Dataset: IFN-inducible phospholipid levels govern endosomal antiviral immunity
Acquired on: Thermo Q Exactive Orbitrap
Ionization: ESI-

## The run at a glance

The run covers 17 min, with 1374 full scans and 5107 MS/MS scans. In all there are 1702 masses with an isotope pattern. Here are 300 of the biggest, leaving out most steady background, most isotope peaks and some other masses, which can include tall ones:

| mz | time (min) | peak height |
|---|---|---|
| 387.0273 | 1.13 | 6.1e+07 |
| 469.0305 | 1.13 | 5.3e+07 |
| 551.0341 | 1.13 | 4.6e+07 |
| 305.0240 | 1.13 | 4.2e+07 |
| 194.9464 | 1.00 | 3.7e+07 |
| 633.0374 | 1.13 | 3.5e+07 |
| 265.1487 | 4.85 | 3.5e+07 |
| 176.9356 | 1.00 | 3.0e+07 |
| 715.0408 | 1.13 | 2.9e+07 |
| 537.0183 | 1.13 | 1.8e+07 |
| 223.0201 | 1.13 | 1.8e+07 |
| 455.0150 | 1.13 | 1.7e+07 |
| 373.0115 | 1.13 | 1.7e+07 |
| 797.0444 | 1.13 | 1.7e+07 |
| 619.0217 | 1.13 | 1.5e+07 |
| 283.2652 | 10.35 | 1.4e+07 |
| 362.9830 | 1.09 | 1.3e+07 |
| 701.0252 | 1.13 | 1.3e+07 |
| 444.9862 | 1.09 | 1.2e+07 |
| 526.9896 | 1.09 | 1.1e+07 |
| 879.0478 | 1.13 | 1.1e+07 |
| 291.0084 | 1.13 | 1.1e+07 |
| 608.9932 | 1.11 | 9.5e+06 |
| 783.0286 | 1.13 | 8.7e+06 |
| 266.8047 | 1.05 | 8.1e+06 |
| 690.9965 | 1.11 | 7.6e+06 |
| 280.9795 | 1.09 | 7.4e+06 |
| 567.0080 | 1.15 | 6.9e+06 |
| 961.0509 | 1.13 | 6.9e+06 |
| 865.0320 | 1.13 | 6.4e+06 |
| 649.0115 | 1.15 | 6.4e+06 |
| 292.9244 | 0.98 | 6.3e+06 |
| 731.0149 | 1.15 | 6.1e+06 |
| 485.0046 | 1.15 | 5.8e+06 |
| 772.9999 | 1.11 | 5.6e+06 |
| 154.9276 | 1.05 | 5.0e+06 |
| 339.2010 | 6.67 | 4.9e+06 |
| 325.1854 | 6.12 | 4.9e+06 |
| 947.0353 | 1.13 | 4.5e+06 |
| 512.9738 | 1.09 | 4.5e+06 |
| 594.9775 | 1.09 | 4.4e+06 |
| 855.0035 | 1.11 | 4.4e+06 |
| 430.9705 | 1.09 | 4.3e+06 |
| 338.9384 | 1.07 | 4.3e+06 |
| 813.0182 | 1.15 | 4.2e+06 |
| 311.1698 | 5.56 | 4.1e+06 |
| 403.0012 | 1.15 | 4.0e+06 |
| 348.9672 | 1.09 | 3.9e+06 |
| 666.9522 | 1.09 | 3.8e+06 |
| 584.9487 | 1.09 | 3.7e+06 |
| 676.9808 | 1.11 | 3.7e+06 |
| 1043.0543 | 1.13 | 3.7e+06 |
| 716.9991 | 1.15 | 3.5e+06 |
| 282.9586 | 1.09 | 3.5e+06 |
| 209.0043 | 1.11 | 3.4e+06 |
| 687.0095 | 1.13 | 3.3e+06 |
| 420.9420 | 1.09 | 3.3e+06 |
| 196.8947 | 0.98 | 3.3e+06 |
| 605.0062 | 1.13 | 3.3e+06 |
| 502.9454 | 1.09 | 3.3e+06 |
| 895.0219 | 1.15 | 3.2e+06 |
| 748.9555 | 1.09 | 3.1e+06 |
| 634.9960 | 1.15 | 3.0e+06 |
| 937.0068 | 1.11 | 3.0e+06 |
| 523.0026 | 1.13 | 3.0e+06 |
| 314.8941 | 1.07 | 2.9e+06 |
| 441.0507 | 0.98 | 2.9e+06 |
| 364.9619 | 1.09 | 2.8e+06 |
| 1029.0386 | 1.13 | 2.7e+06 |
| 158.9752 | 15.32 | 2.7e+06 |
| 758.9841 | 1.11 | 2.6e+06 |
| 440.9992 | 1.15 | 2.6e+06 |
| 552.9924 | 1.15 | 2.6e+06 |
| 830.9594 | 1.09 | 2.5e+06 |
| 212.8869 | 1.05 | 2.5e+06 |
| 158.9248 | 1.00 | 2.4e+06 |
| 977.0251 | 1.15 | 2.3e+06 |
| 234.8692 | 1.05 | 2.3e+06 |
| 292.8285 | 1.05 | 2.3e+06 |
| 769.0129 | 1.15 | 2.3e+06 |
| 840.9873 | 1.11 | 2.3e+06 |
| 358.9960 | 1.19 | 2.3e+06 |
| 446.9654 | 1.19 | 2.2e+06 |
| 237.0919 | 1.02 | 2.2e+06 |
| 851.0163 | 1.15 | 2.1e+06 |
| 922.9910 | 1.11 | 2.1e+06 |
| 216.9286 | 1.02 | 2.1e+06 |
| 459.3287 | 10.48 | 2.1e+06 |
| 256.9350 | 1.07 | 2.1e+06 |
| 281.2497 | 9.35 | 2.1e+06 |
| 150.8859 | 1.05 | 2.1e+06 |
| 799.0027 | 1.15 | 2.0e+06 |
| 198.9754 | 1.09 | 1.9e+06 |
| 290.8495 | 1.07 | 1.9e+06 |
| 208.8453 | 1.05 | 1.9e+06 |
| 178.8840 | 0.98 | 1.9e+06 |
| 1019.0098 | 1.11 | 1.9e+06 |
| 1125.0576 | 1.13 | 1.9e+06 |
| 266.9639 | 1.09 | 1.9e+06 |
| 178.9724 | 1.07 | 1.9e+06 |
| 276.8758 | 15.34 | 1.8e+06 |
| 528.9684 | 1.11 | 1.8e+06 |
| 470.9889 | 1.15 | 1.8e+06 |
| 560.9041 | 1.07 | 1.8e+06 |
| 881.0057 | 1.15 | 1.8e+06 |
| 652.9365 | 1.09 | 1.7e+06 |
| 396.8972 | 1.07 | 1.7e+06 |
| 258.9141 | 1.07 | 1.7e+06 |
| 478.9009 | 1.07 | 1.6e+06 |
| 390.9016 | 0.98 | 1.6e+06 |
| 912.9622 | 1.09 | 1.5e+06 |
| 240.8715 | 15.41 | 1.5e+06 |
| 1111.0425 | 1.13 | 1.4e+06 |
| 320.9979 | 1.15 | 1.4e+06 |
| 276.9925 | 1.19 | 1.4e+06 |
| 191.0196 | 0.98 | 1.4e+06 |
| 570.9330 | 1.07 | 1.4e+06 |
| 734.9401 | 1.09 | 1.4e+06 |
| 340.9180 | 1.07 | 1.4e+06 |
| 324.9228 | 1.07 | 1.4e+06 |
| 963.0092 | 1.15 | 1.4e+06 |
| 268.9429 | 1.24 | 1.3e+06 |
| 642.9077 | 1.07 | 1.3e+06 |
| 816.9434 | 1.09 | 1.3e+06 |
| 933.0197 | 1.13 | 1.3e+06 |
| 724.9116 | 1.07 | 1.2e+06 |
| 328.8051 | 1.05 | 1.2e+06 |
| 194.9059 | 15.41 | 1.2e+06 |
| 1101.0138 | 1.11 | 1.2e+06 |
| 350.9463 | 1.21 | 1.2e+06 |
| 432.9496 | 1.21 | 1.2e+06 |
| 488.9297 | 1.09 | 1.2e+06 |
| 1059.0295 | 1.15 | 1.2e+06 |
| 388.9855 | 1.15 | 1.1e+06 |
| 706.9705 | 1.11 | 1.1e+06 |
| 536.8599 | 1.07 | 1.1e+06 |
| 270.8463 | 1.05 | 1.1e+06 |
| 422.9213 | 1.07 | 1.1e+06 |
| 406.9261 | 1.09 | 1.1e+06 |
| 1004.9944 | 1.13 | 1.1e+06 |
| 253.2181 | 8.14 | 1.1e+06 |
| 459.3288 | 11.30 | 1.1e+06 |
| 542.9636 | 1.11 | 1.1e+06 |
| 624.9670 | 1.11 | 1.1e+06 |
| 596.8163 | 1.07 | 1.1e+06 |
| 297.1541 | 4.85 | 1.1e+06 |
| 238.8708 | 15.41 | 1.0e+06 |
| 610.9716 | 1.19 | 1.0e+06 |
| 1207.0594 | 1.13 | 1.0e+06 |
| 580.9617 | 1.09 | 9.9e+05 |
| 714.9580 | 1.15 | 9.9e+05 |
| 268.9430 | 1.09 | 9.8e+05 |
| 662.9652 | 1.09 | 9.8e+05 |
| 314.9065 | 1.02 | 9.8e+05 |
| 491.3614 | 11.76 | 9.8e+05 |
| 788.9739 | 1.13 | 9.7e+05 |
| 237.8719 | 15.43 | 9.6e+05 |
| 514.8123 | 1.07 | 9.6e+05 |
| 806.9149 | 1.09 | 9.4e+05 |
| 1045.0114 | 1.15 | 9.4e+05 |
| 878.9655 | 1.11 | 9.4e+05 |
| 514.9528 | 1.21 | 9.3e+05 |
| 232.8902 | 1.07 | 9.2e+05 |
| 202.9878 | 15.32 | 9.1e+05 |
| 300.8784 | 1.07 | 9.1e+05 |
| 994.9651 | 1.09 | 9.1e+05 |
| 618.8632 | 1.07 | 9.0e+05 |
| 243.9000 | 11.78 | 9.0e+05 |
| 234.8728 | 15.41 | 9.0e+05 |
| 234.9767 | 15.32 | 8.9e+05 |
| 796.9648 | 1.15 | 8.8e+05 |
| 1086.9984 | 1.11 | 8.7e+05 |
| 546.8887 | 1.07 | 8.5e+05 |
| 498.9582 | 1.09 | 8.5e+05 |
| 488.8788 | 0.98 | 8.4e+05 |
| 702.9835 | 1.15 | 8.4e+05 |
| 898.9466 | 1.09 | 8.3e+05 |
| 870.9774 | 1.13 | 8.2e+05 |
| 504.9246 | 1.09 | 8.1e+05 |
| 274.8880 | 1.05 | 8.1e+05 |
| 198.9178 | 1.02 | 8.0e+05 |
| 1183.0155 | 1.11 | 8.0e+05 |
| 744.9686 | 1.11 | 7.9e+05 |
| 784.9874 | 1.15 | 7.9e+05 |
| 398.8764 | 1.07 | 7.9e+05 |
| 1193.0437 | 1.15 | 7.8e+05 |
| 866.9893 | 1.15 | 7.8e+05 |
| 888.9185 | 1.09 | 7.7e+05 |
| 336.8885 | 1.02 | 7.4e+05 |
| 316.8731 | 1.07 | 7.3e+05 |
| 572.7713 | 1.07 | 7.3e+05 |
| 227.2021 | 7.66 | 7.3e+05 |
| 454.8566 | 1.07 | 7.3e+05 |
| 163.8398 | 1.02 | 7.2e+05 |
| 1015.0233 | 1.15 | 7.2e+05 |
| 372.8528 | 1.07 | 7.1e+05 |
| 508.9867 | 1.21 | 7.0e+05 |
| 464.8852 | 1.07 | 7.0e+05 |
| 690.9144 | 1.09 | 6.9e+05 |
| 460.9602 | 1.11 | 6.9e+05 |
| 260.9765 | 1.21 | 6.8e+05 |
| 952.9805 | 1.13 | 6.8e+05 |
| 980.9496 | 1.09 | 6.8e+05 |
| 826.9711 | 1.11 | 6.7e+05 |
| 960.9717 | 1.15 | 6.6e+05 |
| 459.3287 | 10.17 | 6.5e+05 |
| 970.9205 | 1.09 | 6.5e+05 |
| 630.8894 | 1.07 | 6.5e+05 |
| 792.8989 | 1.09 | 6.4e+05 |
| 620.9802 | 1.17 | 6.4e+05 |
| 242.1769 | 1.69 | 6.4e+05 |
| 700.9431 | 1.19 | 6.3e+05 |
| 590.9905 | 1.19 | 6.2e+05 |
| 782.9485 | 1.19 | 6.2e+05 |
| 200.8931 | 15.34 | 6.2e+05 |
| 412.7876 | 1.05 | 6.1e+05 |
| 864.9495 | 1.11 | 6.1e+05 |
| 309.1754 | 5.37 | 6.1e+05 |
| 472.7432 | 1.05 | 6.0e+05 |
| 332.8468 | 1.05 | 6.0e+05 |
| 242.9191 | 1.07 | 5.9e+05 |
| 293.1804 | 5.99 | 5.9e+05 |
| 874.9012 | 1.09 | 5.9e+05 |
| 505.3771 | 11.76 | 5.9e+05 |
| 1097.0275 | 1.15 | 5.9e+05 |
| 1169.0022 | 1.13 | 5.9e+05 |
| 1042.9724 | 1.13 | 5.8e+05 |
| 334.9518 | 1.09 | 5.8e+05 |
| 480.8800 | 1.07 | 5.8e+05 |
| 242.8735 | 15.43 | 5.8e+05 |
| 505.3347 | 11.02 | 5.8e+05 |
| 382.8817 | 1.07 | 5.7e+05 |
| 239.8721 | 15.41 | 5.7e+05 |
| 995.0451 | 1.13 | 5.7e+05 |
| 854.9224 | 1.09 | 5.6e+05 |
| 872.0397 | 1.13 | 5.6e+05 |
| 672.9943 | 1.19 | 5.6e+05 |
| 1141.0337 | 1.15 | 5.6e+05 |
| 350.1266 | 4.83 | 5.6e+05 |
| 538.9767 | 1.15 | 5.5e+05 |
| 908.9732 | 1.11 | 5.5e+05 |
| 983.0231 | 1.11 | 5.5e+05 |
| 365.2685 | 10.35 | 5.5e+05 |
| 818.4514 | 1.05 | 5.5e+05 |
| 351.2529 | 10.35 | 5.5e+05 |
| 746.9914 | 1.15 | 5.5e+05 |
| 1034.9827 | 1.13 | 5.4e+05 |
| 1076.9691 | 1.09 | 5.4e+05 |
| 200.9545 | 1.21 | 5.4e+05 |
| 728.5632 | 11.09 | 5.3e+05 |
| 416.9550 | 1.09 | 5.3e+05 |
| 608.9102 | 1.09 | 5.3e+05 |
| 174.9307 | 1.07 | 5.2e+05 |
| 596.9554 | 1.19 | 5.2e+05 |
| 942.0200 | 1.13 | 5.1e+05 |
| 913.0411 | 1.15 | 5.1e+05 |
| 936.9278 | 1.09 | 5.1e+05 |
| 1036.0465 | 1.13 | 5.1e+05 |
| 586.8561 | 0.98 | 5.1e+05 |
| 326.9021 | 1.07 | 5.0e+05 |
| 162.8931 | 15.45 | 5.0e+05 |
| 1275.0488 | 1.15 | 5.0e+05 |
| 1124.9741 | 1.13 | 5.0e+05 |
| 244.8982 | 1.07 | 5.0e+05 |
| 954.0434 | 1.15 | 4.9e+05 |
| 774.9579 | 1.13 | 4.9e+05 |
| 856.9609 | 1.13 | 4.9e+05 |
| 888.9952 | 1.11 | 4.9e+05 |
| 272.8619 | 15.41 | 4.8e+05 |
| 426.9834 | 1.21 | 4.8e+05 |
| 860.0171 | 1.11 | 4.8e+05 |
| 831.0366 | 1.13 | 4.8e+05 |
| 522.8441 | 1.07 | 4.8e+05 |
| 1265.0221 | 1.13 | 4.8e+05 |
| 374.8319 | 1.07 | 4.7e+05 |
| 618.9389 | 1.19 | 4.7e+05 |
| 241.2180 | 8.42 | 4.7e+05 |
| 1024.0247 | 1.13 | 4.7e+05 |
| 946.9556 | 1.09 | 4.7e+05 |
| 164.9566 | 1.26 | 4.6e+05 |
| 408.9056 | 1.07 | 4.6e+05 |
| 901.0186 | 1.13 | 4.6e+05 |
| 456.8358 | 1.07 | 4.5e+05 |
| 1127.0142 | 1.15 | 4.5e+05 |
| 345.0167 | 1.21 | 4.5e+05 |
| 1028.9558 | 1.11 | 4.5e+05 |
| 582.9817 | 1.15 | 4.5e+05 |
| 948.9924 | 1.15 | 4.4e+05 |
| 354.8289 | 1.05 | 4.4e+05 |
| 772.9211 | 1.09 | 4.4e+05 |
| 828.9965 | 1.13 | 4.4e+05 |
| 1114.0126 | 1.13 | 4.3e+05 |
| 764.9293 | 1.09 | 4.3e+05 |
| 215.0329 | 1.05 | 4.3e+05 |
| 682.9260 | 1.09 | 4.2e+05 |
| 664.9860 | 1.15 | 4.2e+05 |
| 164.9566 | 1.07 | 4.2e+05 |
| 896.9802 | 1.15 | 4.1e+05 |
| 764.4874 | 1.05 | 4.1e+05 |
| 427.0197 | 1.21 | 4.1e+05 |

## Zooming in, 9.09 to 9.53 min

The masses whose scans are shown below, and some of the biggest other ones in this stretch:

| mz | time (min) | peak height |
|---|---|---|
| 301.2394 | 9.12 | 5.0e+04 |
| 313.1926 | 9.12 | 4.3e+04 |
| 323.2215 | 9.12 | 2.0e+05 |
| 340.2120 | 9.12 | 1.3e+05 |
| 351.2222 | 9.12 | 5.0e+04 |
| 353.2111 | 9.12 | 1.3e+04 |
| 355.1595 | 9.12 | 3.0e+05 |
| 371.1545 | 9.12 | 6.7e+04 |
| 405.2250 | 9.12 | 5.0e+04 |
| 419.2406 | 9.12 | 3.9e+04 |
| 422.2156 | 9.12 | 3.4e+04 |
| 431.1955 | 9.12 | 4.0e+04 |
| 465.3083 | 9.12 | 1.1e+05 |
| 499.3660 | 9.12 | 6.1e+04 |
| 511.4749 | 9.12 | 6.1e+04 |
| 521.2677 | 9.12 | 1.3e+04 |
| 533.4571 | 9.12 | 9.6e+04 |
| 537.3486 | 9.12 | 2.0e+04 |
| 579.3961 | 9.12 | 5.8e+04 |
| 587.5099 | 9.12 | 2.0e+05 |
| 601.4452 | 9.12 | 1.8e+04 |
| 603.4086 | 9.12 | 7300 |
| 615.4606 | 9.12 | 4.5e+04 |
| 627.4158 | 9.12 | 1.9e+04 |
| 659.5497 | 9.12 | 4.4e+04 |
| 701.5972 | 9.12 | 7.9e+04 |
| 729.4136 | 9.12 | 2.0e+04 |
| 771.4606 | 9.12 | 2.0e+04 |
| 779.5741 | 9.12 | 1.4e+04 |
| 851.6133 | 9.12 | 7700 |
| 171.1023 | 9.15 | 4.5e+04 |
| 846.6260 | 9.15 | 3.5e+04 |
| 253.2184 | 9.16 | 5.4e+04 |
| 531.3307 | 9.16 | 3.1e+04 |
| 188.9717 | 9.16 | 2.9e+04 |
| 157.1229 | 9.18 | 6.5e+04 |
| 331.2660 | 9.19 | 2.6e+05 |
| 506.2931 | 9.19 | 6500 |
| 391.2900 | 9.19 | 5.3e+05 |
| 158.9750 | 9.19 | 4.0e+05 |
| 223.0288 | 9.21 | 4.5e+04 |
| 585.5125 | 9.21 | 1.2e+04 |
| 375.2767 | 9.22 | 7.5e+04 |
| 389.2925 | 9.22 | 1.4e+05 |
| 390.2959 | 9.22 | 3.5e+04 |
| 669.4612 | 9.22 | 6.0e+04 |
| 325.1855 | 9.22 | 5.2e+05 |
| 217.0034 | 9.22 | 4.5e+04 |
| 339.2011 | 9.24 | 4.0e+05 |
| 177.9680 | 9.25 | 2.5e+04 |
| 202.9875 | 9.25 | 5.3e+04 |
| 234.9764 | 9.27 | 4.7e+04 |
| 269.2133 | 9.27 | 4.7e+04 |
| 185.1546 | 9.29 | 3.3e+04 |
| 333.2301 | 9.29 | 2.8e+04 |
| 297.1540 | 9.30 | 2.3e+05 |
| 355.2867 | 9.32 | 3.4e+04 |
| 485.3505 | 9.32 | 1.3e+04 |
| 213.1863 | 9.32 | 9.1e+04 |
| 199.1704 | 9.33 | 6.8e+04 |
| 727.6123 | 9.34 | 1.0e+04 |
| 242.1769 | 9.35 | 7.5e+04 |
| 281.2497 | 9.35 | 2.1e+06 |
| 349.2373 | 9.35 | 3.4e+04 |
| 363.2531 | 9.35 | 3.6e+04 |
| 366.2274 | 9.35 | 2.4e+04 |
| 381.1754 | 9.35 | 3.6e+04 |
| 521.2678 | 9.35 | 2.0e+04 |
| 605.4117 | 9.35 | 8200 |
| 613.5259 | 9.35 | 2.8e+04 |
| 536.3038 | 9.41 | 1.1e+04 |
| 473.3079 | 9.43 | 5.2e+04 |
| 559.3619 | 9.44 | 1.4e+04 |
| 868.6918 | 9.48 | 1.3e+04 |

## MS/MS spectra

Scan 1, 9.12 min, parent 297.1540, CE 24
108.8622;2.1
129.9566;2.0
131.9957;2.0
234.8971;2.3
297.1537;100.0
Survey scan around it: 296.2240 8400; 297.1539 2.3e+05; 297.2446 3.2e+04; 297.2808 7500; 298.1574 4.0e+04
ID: Composition C16H25O3S-; not identified further. This scan alone may not settle the call.

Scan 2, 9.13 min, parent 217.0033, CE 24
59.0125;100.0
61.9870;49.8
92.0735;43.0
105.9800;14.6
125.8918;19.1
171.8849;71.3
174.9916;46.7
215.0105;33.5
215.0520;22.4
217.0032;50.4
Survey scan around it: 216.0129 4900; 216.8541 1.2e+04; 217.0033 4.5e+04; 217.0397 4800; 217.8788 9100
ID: Neutral losses: C2H2O to 174.9916. No formula scored well. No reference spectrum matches.

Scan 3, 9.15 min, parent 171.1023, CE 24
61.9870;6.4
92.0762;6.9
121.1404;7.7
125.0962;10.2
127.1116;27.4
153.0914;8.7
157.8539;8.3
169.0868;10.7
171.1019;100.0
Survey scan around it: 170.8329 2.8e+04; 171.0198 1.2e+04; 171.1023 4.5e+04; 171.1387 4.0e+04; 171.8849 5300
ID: Tentative composition C9H15O3-. This scan alone may not settle the call. The spectrum may be mixed.

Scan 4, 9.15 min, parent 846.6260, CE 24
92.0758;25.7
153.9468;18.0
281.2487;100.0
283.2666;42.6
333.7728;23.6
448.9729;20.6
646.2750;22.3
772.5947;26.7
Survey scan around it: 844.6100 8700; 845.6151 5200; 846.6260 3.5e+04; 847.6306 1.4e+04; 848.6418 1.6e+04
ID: phosphatidylcholine; PC 18:0_18:1; C44H86NO8P; [M+CH3COO]-.
Fragment ions:
m/z 283.2666 C18H35O2-
m/z 281.2487 C18H33O2-

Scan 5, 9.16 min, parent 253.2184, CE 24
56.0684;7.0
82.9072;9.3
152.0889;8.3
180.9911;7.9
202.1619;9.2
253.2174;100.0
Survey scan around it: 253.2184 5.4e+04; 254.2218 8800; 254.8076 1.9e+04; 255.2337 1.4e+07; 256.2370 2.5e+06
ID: Tentative composition C16H29O2-. This scan alone may not settle the call.

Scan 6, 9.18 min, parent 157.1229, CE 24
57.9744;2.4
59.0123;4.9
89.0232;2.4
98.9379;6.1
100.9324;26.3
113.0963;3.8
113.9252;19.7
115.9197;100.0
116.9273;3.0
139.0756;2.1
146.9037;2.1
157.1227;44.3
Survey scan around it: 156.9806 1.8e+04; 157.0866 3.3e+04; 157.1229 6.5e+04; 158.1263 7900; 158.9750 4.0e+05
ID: Tentative composition C9H17O2-. Much of the strong signal is not assigned to this ion. The spectrum may be mixed.

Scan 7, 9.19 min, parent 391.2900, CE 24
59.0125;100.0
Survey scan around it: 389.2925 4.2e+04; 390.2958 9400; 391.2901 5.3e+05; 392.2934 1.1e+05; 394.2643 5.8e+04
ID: Tentative composition C21H41O6-. What was isolated is the M+2 isotope of that ion.

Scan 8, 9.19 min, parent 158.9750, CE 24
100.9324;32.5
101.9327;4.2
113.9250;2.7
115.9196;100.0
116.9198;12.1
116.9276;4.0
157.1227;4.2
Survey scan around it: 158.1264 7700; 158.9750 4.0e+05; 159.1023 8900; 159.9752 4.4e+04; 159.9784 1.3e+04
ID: Likely inorganic or metal-containing ion.

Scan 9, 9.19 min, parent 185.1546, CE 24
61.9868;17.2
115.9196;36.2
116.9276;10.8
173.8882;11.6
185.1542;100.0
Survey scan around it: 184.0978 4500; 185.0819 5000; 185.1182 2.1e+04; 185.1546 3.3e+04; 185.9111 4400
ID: Tentative composition C11H21O2-. This scan alone may not settle the call. The spectrum may be mixed.

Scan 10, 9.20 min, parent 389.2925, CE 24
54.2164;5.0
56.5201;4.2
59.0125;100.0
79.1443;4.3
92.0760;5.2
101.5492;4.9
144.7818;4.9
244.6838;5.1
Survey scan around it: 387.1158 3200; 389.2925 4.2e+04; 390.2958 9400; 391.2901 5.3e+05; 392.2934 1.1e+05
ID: Tentative composition C21H41O6-. This scan alone may not settle the call.
Fragment ions:
m/z 59.0125 C2H3O2-

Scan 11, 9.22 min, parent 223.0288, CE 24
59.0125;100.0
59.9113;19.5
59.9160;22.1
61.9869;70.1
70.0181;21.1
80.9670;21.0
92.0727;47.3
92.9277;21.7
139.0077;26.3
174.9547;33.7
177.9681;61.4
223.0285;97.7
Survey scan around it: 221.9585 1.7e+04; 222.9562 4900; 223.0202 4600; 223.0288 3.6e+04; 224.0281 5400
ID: Likely inorganic or metal-containing ion.

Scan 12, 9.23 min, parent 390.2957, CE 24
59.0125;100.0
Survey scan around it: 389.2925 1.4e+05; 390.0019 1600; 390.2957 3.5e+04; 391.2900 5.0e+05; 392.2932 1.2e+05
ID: Tentative composition C21H41O6-. What was isolated is the M+1 isotope of that ion.

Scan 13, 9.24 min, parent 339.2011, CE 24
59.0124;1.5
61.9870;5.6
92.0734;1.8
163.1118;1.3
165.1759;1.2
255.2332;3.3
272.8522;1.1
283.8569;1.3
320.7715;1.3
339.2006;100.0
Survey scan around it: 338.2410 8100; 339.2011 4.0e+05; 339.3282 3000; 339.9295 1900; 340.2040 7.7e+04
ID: Tentative composition C19H31O3S-. This scan alone may not settle the call.

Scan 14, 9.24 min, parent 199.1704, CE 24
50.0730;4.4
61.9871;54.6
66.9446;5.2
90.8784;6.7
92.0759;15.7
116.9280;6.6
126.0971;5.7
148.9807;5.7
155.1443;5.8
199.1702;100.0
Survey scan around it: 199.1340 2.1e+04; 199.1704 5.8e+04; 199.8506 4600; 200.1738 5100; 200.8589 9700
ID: Composition C12H23O2-; not identified further.

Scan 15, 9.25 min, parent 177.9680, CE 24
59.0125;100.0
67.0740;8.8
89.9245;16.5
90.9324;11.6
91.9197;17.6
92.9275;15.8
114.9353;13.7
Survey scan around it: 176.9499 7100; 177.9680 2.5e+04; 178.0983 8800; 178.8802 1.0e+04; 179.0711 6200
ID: Likely inorganic or metal-containing ion.

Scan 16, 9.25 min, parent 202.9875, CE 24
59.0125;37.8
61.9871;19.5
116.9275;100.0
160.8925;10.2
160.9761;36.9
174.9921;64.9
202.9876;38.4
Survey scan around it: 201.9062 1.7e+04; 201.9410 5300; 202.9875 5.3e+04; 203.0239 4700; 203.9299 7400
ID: Neutral losses: CO to 174.9921, C2H2O to 160.9761. No formula scored well. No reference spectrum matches.

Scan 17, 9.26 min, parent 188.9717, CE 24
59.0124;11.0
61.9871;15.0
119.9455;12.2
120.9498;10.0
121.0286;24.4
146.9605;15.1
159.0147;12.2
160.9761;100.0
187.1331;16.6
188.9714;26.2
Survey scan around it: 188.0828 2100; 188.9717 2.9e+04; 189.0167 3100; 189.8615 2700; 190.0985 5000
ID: Neutral losses: CO to 160.9761, C2H2O to 146.9605. No formula scored well. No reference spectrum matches.

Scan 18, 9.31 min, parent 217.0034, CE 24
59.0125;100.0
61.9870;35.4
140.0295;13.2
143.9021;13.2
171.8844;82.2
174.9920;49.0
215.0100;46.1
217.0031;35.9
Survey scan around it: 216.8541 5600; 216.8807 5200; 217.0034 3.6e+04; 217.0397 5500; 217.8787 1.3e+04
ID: Neutral losses: C2H2O to 174.9920. No formula scored well. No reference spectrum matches.

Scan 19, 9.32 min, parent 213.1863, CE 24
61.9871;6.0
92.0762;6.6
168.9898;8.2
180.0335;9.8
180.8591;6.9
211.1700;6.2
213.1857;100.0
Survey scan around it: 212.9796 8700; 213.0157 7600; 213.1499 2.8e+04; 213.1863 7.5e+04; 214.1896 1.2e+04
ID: Tentative composition C13H25O2-. This scan alone may not settle the call.

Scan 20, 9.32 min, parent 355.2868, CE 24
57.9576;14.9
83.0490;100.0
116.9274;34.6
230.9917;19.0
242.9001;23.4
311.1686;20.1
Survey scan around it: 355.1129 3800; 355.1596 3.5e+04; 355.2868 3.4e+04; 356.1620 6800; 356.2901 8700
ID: Composition C21H39O4-; not identified further. This scan alone may not settle the call. The spectrum may be mixed.

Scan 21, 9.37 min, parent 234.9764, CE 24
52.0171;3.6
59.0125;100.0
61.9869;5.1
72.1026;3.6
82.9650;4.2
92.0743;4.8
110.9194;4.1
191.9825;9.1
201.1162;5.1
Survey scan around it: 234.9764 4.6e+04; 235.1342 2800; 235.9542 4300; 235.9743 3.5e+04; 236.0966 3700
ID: Tentative formulas, best first: C6H4ClN2O6- 0.35; C4H9ClO7P- 0.13. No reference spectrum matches.

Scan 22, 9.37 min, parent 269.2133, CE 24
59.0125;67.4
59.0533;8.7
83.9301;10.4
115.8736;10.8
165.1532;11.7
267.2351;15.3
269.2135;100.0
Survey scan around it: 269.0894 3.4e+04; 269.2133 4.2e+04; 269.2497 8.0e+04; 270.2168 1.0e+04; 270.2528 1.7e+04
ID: Tentative formulas, best first: C16H29O3- 0.28. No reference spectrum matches. The spectrum may be mixed.

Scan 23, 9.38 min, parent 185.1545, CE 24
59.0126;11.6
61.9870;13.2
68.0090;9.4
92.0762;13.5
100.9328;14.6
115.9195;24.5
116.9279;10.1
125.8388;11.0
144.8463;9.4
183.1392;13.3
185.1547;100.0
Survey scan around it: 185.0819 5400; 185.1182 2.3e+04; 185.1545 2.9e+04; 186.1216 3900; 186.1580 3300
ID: Composition C11H21O2-; not identified further. This scan alone may not settle the call. The spectrum may be mixed.

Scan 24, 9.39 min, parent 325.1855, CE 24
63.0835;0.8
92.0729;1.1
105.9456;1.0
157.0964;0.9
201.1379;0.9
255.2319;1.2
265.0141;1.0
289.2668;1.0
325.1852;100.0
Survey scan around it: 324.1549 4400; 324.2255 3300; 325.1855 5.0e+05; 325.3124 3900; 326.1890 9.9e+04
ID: Composition C18H29O3S-; not identified further. This scan alone may not settle the call.

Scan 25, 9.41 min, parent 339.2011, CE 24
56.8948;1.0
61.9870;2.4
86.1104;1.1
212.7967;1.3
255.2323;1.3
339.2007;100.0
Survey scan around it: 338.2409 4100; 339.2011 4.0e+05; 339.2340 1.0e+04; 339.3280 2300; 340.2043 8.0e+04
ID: Tentative composition C19H31O3S-. This scan alone may not settle the call.

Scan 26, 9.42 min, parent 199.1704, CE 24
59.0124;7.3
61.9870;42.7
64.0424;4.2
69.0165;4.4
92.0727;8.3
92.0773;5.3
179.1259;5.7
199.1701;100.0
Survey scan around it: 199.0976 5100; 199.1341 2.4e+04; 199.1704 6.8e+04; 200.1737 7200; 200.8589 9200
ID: Tentative composition C12H23O2-. This scan alone may not settle the call.

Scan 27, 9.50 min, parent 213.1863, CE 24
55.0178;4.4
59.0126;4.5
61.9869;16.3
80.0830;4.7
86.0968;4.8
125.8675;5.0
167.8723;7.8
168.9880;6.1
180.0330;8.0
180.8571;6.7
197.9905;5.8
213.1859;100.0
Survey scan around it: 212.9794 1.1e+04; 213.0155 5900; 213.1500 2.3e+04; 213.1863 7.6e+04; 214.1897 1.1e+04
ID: Tentative composition C13H25O2-. This scan alone may not settle the call.

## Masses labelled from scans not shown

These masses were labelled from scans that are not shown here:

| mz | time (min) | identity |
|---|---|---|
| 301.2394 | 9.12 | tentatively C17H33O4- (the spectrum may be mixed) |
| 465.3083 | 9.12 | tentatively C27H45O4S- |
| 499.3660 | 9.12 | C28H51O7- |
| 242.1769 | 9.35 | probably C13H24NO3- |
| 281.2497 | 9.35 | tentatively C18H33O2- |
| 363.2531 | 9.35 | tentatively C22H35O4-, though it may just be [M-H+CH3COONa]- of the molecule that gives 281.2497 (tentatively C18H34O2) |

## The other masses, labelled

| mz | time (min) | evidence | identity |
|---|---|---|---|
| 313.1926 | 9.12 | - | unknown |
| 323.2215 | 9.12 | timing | probably [M-H+HCOONa]- of the molecule that gives 301.2394 (tentatively C16H32O2) |
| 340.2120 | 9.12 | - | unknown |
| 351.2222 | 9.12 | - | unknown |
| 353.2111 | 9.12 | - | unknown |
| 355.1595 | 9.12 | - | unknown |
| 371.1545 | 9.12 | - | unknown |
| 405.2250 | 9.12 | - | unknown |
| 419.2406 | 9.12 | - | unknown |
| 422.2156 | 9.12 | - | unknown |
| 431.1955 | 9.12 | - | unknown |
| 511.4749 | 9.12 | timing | probably [2M-H]- of the molecule that gives 301.2394 (tentatively C16H32O2) |
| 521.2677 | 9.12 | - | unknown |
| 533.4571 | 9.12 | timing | probably [2M+Na-2H]- of the molecule that gives 301.2394 (tentatively C16H32O2) |
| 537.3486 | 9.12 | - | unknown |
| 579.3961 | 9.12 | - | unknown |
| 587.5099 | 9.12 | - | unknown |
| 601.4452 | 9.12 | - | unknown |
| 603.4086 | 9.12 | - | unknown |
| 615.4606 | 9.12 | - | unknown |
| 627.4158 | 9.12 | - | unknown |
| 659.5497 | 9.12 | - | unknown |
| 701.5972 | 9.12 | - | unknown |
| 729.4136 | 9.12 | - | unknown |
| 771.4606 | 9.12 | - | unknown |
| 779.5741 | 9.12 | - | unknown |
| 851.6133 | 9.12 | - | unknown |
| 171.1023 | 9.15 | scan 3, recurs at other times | tentatively C9H15O3- (the spectrum may be mixed) (perhaps background, or a peak's tail) |
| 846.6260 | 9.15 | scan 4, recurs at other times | PC 18:0_18:1, C44H86NO8P [M+CH3COO]- (perhaps background, or a peak's tail) |
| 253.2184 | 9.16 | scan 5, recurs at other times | tentatively C16H29O2- (perhaps background, or a peak's tail) |
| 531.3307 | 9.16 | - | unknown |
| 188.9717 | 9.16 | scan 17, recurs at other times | unknown (perhaps background, or a peak's tail) |
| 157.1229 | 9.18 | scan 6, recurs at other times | tentatively C9H17O2- (the spectrum may be mixed) (perhaps background, or a peak's tail) |
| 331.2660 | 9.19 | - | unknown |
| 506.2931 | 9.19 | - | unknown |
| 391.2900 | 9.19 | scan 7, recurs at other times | perhaps an isotope peak of C21H41O6- (perhaps background, or a peak's tail) |
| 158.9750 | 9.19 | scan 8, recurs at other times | probably an inorganic or metal-containing ion (perhaps background, or a peak's tail) |
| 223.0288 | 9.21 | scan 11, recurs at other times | probably an inorganic or metal-containing ion (perhaps background, or a peak's tail) |
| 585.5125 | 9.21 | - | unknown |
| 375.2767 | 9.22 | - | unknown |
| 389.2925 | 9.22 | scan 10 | tentatively C21H41O6- |
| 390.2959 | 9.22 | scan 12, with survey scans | probably an isotope peak of 389.2925 |
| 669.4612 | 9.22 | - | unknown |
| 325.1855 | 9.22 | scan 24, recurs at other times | probably C18H29O3S- (perhaps background, or a peak's tail) |
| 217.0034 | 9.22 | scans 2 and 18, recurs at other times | unknown (perhaps background, or a peak's tail) |
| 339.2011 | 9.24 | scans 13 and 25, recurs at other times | tentatively C19H31O3S- (perhaps background, or a peak's tail) |
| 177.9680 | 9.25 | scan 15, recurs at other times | probably an inorganic or metal-containing ion (perhaps background, or a peak's tail) |
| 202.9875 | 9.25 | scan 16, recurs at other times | unknown (perhaps background, or a peak's tail) |
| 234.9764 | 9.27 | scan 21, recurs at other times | unknown (perhaps background, or a peak's tail) |
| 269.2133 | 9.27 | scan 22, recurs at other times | unknown (perhaps background, or a peak's tail) |
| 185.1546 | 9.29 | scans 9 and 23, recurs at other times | tentatively C11H21O2- (the spectrum may be mixed) (perhaps background, or a peak's tail) |
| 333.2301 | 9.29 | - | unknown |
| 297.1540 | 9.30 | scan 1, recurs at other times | probably C16H25O3S- (perhaps background, or a peak's tail) |
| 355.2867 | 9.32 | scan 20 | probably C21H39O4- (the spectrum may be mixed) |
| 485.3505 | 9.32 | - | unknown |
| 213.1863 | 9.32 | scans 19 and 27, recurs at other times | tentatively C13H25O2- (perhaps background, or a peak's tail) |
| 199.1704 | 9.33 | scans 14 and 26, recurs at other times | probably C12H23O2- (perhaps background, or a peak's tail) |
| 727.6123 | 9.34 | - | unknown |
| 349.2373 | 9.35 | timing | probably [M-H+HCOONa]- of the molecule that gives 281.2497 (tentatively C18H34O2) |
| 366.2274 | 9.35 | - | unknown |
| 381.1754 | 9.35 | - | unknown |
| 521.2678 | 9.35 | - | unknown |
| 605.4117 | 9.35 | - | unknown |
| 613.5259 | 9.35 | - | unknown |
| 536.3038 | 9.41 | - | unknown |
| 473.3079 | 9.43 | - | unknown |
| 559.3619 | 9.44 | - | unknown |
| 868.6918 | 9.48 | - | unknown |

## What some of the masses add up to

- At 9.12 min, 4 masses probably come from one molecule, C16H32O2: 301.2394 [M+HCOO]-, 323.2215 [M-H+HCOONa]-, 511.4749 [2M-H]- and 533.4571 [2M+Na-2H]-.
- At 9.35 min, 2 masses probably come from one molecule, C18H34O2: 281.2497 [M-H]- and 349.2373 [M-H+HCOONa]-.